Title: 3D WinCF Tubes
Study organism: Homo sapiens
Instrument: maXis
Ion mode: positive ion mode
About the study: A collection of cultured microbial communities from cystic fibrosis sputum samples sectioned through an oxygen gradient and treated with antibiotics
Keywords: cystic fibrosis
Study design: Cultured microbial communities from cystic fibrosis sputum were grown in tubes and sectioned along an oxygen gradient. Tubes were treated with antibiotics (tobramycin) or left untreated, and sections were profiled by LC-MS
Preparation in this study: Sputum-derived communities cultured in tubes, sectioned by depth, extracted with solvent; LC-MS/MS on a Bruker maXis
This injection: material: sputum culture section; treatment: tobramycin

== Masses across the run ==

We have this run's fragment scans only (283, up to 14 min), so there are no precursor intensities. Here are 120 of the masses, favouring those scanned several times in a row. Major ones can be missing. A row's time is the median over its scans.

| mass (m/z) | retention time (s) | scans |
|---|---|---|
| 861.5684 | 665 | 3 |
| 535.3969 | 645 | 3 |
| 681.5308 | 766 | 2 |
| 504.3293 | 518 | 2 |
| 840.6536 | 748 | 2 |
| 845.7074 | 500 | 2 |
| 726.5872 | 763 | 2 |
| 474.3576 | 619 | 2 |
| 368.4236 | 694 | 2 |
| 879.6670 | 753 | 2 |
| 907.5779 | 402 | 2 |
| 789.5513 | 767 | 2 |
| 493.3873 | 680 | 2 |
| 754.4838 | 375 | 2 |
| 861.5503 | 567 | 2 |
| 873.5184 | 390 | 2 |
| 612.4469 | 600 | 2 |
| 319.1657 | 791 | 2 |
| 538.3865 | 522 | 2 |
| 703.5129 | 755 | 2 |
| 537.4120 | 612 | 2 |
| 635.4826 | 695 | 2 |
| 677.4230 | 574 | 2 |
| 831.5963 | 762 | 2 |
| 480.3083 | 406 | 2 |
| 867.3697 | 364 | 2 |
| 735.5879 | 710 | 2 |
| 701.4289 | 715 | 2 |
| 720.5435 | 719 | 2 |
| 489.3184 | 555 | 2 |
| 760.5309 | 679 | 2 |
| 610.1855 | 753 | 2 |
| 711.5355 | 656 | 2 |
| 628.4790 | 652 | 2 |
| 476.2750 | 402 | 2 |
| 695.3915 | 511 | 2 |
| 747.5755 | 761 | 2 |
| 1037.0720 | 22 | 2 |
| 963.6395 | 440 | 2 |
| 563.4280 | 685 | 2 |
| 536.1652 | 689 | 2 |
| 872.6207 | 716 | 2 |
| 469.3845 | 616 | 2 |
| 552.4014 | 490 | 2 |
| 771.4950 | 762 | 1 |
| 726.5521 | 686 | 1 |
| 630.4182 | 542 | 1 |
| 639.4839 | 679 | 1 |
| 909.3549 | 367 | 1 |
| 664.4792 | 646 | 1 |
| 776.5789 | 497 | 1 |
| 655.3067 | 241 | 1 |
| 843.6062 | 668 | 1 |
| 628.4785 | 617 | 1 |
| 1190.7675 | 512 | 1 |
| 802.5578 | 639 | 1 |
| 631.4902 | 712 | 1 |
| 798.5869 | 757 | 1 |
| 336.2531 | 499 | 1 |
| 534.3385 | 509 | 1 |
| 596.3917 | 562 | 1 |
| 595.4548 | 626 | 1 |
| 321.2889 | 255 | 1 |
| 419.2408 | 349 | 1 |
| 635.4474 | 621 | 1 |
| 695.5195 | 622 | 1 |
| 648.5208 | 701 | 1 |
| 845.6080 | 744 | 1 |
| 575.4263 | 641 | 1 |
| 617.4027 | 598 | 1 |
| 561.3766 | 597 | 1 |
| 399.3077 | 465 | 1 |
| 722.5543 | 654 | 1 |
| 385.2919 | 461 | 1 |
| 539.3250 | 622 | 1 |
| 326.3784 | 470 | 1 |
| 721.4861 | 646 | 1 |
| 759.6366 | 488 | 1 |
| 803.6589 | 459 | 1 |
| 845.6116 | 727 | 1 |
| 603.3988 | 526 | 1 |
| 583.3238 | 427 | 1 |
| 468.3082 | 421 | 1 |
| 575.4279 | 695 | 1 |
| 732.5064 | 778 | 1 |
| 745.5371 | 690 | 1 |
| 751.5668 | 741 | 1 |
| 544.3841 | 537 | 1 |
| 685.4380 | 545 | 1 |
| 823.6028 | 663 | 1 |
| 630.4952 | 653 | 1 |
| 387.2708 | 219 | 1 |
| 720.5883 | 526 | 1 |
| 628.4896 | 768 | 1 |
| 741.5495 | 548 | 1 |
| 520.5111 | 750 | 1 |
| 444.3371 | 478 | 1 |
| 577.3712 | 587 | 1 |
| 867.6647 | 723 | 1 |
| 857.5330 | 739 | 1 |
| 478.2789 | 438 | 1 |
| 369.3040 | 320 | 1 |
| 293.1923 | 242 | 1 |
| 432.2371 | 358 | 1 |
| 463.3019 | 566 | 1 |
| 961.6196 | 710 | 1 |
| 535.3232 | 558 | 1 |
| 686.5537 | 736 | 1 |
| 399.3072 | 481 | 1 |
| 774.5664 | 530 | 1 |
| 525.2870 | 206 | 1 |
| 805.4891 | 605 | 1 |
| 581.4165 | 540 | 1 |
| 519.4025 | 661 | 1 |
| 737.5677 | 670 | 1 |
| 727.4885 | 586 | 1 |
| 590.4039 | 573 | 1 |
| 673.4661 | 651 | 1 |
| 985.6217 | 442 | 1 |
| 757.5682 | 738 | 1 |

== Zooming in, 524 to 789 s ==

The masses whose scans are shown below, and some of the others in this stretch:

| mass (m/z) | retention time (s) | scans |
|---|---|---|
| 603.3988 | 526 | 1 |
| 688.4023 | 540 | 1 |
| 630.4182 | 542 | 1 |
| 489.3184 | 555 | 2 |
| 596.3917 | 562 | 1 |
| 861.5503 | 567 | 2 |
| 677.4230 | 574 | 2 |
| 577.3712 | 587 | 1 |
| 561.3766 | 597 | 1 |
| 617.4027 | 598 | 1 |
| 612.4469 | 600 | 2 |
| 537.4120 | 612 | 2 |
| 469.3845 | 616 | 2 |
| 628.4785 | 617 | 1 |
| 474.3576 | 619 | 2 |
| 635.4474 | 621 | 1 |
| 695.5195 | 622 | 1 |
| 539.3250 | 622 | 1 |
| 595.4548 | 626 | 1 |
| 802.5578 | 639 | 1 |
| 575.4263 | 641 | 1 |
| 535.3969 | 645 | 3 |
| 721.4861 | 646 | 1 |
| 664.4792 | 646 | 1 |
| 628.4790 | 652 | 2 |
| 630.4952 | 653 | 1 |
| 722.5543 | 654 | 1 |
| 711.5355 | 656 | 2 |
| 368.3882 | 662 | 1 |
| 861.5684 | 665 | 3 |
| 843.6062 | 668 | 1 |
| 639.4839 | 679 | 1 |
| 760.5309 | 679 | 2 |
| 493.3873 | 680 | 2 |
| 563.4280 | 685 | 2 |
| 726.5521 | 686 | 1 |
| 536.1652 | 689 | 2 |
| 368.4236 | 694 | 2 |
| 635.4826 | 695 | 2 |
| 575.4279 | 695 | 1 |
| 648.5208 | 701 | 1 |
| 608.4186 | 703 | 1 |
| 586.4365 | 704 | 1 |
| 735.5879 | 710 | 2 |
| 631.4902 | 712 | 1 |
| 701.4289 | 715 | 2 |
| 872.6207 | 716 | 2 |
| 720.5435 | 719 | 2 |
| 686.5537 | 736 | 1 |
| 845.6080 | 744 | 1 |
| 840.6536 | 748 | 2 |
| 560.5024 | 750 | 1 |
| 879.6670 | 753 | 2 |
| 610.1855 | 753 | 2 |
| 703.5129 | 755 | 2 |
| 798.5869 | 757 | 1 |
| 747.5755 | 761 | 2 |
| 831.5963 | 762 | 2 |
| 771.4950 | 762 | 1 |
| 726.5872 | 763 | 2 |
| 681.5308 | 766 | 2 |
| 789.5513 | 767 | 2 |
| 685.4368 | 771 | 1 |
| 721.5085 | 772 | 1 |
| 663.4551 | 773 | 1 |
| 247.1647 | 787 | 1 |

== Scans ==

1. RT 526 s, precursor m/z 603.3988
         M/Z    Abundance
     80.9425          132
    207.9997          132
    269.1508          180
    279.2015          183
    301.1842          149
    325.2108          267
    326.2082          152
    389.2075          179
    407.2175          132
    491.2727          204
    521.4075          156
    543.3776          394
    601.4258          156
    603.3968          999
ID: Neutral losses: C2H4O2 to 543.3776. No formula scored well. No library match.

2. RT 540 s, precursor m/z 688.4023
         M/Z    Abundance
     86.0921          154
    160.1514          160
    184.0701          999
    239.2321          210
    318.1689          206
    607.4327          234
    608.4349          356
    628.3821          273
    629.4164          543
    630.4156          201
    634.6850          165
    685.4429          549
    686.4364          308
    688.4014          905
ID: Neutral losses: C2H4O2 to 628.3821, HPO3 to 608.4349. No formula scored well. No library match.

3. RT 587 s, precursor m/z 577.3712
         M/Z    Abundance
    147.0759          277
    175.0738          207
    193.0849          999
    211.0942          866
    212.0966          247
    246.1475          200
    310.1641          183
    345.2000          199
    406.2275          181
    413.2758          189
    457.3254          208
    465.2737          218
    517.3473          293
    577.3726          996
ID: Neutral losses: C2H4O2 to 517.3473. No formula scored well. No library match.

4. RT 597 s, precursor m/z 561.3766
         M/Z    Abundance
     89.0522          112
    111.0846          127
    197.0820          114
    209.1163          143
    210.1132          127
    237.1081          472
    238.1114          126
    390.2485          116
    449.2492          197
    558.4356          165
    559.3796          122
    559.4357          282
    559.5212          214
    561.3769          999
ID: No formula scored well. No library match.

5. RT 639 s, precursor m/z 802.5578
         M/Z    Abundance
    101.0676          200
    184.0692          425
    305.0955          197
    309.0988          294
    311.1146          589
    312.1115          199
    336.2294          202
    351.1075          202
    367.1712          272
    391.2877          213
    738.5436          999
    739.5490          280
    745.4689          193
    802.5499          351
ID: Neutral losses: CH2O2 + H2O to 738.5436. No formula scored well. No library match.

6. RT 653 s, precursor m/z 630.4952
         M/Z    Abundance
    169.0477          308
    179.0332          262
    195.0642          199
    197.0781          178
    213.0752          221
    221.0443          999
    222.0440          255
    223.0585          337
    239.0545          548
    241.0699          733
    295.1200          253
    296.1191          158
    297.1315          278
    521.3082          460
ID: Ion formula probably C35H68NO8+. A better scan would help confirm this.
Annotated peaks:
  297.1315 = C15H21O6+
  241.0699 = C11H13O6+
  239.0545 = C11H11O6+
  223.0585 = C11H11O5+
  221.0443 = C11H9O5+
  213.0752 = C10H13O5+
  195.0642 = C10H11O4+
  179.0332 = C9H7O4+
  169.0477 = C8H9O4+

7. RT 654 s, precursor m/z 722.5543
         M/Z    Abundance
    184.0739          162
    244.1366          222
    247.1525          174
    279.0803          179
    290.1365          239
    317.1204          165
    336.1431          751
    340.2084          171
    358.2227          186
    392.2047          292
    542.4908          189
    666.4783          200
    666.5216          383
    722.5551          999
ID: Ion formula probably C40H77NNaO8+. This ion alone may not settle the call.
Annotated peaks:
  722.5551 = C40H77NNaO8+ (precursor)
  666.5216 = C37H73NNaO7+ (loss of C3H4O)
  542.4908 = C34H65NNaO2+
  358.2227 = C18H32NO6+
  247.1525 = C12H23O5+

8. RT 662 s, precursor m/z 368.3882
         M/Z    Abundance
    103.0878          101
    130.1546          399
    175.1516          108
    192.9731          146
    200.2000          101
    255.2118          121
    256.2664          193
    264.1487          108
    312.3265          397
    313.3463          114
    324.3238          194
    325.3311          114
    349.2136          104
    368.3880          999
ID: Ion formula probably C24H50NO+.

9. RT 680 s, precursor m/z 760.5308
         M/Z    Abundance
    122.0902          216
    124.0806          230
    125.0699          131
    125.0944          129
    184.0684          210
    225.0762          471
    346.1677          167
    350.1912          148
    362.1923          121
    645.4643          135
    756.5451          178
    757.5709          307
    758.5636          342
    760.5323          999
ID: No formula scored well. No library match.

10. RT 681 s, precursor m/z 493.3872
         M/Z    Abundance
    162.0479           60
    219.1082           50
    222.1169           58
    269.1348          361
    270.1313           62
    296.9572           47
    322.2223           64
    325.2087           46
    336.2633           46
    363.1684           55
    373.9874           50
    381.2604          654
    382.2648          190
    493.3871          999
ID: Likely formula C28H54O5 ([M+Na]+, ion C28H54NaO5+). A better scan would help confirm this.
Annotated peaks:
  493.3871 = C28H54NaO5+ (precursor)
  381.2604 = C20H38NaO5+
  269.1348 = C12H22NaO5+
Possible structures for C28H54O5 [M+Na]+ (probability):
  2-ethylhexyl 6-[6-(2-ethylhexoxy)-6-oxohexoxy]hexanoate, CCCCC(CC)COC(=O)CCCCCOCCCCCC(=O)OCC(CC)CCCC: 17%
  other: 83%

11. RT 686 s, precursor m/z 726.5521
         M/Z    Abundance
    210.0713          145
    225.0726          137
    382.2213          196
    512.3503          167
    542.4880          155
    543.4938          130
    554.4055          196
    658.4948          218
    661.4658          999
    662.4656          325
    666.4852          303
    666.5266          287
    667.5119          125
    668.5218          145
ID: Neutral losses: C2H4O2 to 666.5266. No formula scored well. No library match.

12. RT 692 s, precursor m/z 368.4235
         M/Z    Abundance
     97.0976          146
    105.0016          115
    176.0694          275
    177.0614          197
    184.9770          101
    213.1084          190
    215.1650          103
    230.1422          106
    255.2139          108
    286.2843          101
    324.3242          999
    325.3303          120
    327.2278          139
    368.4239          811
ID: Ion formula probably C25H54N+. A better scan would help confirm this. Some main peaks are unassigned, so the spectrum may be mixed.

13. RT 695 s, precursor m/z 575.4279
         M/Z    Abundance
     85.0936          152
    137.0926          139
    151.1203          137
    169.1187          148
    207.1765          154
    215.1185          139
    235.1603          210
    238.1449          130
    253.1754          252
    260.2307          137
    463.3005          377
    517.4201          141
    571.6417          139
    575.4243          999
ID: Ion formula probably C33H60NaO6+. A better scan would help confirm this.

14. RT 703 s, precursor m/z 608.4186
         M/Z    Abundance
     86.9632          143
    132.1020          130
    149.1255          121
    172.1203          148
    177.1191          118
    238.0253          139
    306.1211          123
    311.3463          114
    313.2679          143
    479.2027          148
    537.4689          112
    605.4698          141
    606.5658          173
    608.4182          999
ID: Ion formula probably C36H60NNaO3P+. This ion alone may not settle the call.

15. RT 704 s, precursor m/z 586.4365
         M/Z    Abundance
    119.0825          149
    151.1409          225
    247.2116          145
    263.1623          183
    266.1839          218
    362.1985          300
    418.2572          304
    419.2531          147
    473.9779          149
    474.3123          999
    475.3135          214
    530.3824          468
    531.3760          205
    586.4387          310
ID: Ion formula probably C38H56N3O2+. A better scan would help confirm this.
Annotated peaks:
  586.4387 = C38H56N3O2+ (precursor)
  474.3123 = C30H40N3O2+
  266.1839 = C14H24N3O2+
  119.0825 = C4H11N2O2+

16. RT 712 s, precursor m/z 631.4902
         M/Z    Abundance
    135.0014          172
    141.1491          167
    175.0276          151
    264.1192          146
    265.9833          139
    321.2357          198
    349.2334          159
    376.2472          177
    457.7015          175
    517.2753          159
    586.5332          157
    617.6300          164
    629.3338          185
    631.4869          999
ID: Ion formula probably C37H68NaO6+. This ion alone may not settle the call. Some main peaks are unassigned, so the spectrum may be mixed.

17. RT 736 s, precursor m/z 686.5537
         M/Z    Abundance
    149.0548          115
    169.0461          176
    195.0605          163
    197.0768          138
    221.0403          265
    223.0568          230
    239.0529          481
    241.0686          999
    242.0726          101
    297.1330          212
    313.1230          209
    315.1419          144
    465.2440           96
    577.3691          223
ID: Ion formula probably C39H76NO8+. A better scan would help confirm this.
Annotated peaks:
  315.1419 = C15H23O7+
  297.1330 = C15H21O6+
  241.0686 = C11H13O6+
  239.0529 = C11H11O6+

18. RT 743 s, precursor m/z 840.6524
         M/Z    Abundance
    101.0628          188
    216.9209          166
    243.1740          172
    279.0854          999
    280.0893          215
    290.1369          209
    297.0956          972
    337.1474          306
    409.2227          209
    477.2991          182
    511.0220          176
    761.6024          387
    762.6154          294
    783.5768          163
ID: Ion formula probably C48H90NO10+. A better scan would help confirm this.
Annotated peaks:
  762.6154 = C46H84NO7+ (loss of C2H6O3)
  409.2227 = C22H33O7+
  337.1474 = C14H25O9+
  297.0956 = C14H17O7+
  290.1369 = C16H20NO4+
  279.0854 = C14H15O6+
  243.1740 = C17H23O+

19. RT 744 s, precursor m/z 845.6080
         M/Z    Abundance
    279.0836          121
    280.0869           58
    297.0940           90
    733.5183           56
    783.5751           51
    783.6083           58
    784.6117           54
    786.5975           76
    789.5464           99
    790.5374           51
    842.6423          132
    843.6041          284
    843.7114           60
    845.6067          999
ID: Ion formula probably C48H86NaO10+. This ion alone may not settle the call.
Annotated peaks:
  789.5464 = C44H78NaO10+ (loss of C4H8)
  783.6083 = C47H84NaO7+ (loss of CH2O3)

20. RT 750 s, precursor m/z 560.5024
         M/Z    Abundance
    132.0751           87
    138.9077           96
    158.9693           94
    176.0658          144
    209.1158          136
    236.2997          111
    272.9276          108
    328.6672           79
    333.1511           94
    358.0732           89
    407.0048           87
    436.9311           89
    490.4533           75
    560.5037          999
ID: Ion formula C34H67NNaO3+; adduct and structure open. This ion alone may not settle the call.

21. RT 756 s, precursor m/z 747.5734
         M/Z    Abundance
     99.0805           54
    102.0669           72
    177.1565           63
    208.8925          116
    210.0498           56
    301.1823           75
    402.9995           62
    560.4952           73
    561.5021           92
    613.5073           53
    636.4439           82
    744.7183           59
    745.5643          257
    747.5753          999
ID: Ion formula probably C43H80NaO8+. This ion alone may not settle the call.

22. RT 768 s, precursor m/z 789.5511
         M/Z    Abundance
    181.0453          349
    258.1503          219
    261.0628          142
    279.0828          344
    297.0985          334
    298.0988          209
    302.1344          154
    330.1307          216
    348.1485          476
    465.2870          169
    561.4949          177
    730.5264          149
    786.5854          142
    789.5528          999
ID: No formula scored well. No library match.

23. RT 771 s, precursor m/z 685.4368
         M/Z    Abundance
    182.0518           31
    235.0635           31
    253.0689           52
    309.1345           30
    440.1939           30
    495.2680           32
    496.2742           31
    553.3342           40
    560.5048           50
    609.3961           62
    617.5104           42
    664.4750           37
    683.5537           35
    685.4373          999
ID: Ion formula C42H63NaO4P+; adduct and structure open. This ion alone may not settle the call.

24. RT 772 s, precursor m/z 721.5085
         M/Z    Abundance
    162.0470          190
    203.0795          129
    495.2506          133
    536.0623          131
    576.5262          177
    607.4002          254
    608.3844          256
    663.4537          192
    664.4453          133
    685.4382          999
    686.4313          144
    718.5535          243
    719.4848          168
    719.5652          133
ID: Ion formula probably C44H70N2O4P+. This ion alone may not settle the call.

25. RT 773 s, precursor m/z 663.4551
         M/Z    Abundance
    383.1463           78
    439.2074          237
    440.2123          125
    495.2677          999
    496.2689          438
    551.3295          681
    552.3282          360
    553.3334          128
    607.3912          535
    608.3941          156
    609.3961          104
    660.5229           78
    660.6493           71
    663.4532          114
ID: [M+H]+ of C42H63O4P, probably Tris(2,4-di-tert-butylphenyl)phosphate, CC(C)(C)c1ccc(OP(=O)(Oc2ccc(C(C)(C)C)cc2C(C)(C)C)Oc2ccc(C(C)(C)C)cc2C(C)(C)C)c(C(C)(C)C)c1. Class: Organic phosphoric acids and derivatives.
Annotated peaks:
  663.4532 = C42H64O4P+ (precursor)
  607.3912 = C38H56O4P+ (loss of C4H8)
  551.3295 = C34H48O4P+
  495.2677 = C30H40O4P+
Possible structures for C42H63O4P [M+H]+ (probability):
  Tris(2,4-di-tert-butylphenyl)phosphate, CC(C)(C)c1ccc(OP(=O)(Oc2ccc(C(C)(C)C)cc2C(C)(C)C)Oc2ccc(C(C)(C)C)cc2C(C)(C)C)c(C(C)(C)C)c1: 79%
  other: 21%

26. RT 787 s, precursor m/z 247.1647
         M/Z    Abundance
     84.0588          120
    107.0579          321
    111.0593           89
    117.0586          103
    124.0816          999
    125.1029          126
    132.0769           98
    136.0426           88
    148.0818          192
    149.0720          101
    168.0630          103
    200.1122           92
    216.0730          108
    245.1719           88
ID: Ion formula probably C12H19N6+. A better scan would help confirm this. Some main peaks are unassigned, so the spectrum may be mixed.

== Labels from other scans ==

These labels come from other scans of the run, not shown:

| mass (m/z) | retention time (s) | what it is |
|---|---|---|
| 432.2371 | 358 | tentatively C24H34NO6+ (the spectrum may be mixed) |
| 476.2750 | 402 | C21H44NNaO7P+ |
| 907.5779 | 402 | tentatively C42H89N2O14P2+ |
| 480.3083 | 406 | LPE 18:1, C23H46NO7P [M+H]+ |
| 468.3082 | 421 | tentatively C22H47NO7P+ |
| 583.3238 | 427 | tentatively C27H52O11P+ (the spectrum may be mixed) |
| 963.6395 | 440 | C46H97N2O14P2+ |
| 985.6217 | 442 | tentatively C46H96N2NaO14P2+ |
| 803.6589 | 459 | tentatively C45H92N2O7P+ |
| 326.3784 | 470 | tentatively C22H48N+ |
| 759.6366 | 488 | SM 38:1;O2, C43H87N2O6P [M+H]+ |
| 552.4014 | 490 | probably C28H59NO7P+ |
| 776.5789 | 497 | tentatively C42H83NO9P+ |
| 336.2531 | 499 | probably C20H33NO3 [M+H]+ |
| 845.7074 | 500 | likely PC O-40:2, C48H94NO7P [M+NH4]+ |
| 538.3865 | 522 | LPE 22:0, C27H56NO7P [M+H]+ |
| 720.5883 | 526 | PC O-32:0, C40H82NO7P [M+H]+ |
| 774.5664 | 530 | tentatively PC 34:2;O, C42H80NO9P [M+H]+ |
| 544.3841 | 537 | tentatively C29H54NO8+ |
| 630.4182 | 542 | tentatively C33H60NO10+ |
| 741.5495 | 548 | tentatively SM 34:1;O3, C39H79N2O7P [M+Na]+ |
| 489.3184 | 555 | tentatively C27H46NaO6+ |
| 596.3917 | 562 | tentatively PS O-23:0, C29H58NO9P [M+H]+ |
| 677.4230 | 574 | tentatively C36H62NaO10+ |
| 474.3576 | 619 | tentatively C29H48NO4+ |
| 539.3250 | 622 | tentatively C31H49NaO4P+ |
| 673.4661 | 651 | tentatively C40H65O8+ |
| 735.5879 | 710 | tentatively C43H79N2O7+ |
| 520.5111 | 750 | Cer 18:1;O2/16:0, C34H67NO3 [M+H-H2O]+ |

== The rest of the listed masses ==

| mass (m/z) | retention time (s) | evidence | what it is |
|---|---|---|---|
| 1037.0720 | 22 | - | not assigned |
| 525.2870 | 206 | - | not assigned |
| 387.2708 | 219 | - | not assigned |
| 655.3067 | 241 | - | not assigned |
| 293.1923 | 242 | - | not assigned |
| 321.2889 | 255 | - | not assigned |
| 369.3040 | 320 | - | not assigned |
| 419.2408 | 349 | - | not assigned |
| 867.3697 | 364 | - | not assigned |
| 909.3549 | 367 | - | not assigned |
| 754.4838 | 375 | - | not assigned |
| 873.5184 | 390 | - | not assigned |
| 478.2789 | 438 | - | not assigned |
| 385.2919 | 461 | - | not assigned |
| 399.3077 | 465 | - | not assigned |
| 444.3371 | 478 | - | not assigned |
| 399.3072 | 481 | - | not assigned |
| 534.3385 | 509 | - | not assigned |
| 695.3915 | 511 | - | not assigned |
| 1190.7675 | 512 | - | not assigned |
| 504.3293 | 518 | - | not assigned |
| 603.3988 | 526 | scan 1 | not assigned |
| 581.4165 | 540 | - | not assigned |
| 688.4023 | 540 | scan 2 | not assigned |
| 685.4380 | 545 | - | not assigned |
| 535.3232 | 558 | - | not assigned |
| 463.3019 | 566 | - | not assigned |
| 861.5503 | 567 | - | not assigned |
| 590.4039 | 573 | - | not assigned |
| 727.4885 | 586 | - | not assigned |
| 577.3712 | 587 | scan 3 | not assigned |
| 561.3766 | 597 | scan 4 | not assigned |
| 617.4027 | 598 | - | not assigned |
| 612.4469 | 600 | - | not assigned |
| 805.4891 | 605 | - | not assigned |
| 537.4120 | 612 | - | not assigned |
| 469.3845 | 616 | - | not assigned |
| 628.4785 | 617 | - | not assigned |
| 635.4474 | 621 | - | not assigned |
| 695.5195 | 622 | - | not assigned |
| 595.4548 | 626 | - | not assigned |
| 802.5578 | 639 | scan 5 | not assigned |
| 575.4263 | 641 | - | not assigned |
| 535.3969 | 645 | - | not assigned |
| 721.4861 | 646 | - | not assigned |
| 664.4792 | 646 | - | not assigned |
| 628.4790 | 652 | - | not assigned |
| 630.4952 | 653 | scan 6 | tentatively C35H68NO8+ |
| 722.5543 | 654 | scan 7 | tentatively C40H77NNaO8+ |
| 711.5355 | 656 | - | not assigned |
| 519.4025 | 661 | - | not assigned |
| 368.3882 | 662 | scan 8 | tentatively C24H50NO+ |
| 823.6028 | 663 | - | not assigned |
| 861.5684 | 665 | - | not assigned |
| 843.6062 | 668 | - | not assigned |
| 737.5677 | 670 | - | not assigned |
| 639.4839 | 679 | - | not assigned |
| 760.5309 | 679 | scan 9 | not assigned |
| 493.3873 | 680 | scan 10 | probably C28H54O5 [M+Na]+ |
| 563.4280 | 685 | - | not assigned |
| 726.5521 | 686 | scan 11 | not assigned |
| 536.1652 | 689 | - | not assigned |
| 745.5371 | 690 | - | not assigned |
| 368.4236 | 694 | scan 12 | tentatively C25H54N+ (the spectrum may be mixed) |
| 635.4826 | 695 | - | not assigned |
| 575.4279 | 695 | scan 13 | tentatively C33H60NaO6+ |
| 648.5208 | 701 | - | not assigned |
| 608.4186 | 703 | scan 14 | tentatively C36H60NNaO3P+ |
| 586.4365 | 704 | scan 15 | tentatively C38H56N3O2+ |
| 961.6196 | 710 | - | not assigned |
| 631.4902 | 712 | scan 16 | tentatively C37H68NaO6+ (the spectrum may be mixed) |
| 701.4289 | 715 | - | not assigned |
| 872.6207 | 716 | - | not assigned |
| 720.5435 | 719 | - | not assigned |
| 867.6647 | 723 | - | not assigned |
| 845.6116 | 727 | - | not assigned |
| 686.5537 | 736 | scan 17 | tentatively C39H76NO8+ |
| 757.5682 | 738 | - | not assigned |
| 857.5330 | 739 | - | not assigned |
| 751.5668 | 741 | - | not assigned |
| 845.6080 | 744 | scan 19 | tentatively C48H86NaO10+ |
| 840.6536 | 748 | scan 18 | tentatively C48H90NO10+ |
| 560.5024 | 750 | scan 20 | probably C34H67NNaO3+ |
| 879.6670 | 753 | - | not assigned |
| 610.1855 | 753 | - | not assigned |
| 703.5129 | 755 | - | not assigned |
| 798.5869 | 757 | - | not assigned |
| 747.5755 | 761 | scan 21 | tentatively C43H80NaO8+ |
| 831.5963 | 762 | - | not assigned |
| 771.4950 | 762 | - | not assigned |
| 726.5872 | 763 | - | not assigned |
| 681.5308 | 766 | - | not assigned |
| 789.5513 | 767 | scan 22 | not assigned |
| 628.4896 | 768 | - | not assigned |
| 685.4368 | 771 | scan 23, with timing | probably [M+Na]+ of the molecule that gives 663.4551 (likely Tris(2,4-di-tert-butylphenyl)phosphate), usually a lab contaminant |
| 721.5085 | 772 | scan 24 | tentatively C44H70N2O4P+ |
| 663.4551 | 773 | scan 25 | likely Tris(2,4-di-tert-butylphenyl)phosphate, C42H63O4P [M+H]+, usually a lab contaminant |
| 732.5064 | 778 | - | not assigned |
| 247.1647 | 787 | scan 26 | tentatively C12H19N6+ (the spectrum may be mixed) |
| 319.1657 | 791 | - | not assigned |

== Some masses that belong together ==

- At 773 s, 2 masses probably come from one molecule, likely Tris(2,4-di-tert-butylphenyl)phosphate (C42H63O4P), usually a lab contaminant: 663.4551 [M+H]+ and 685.4368 [M+Na]+.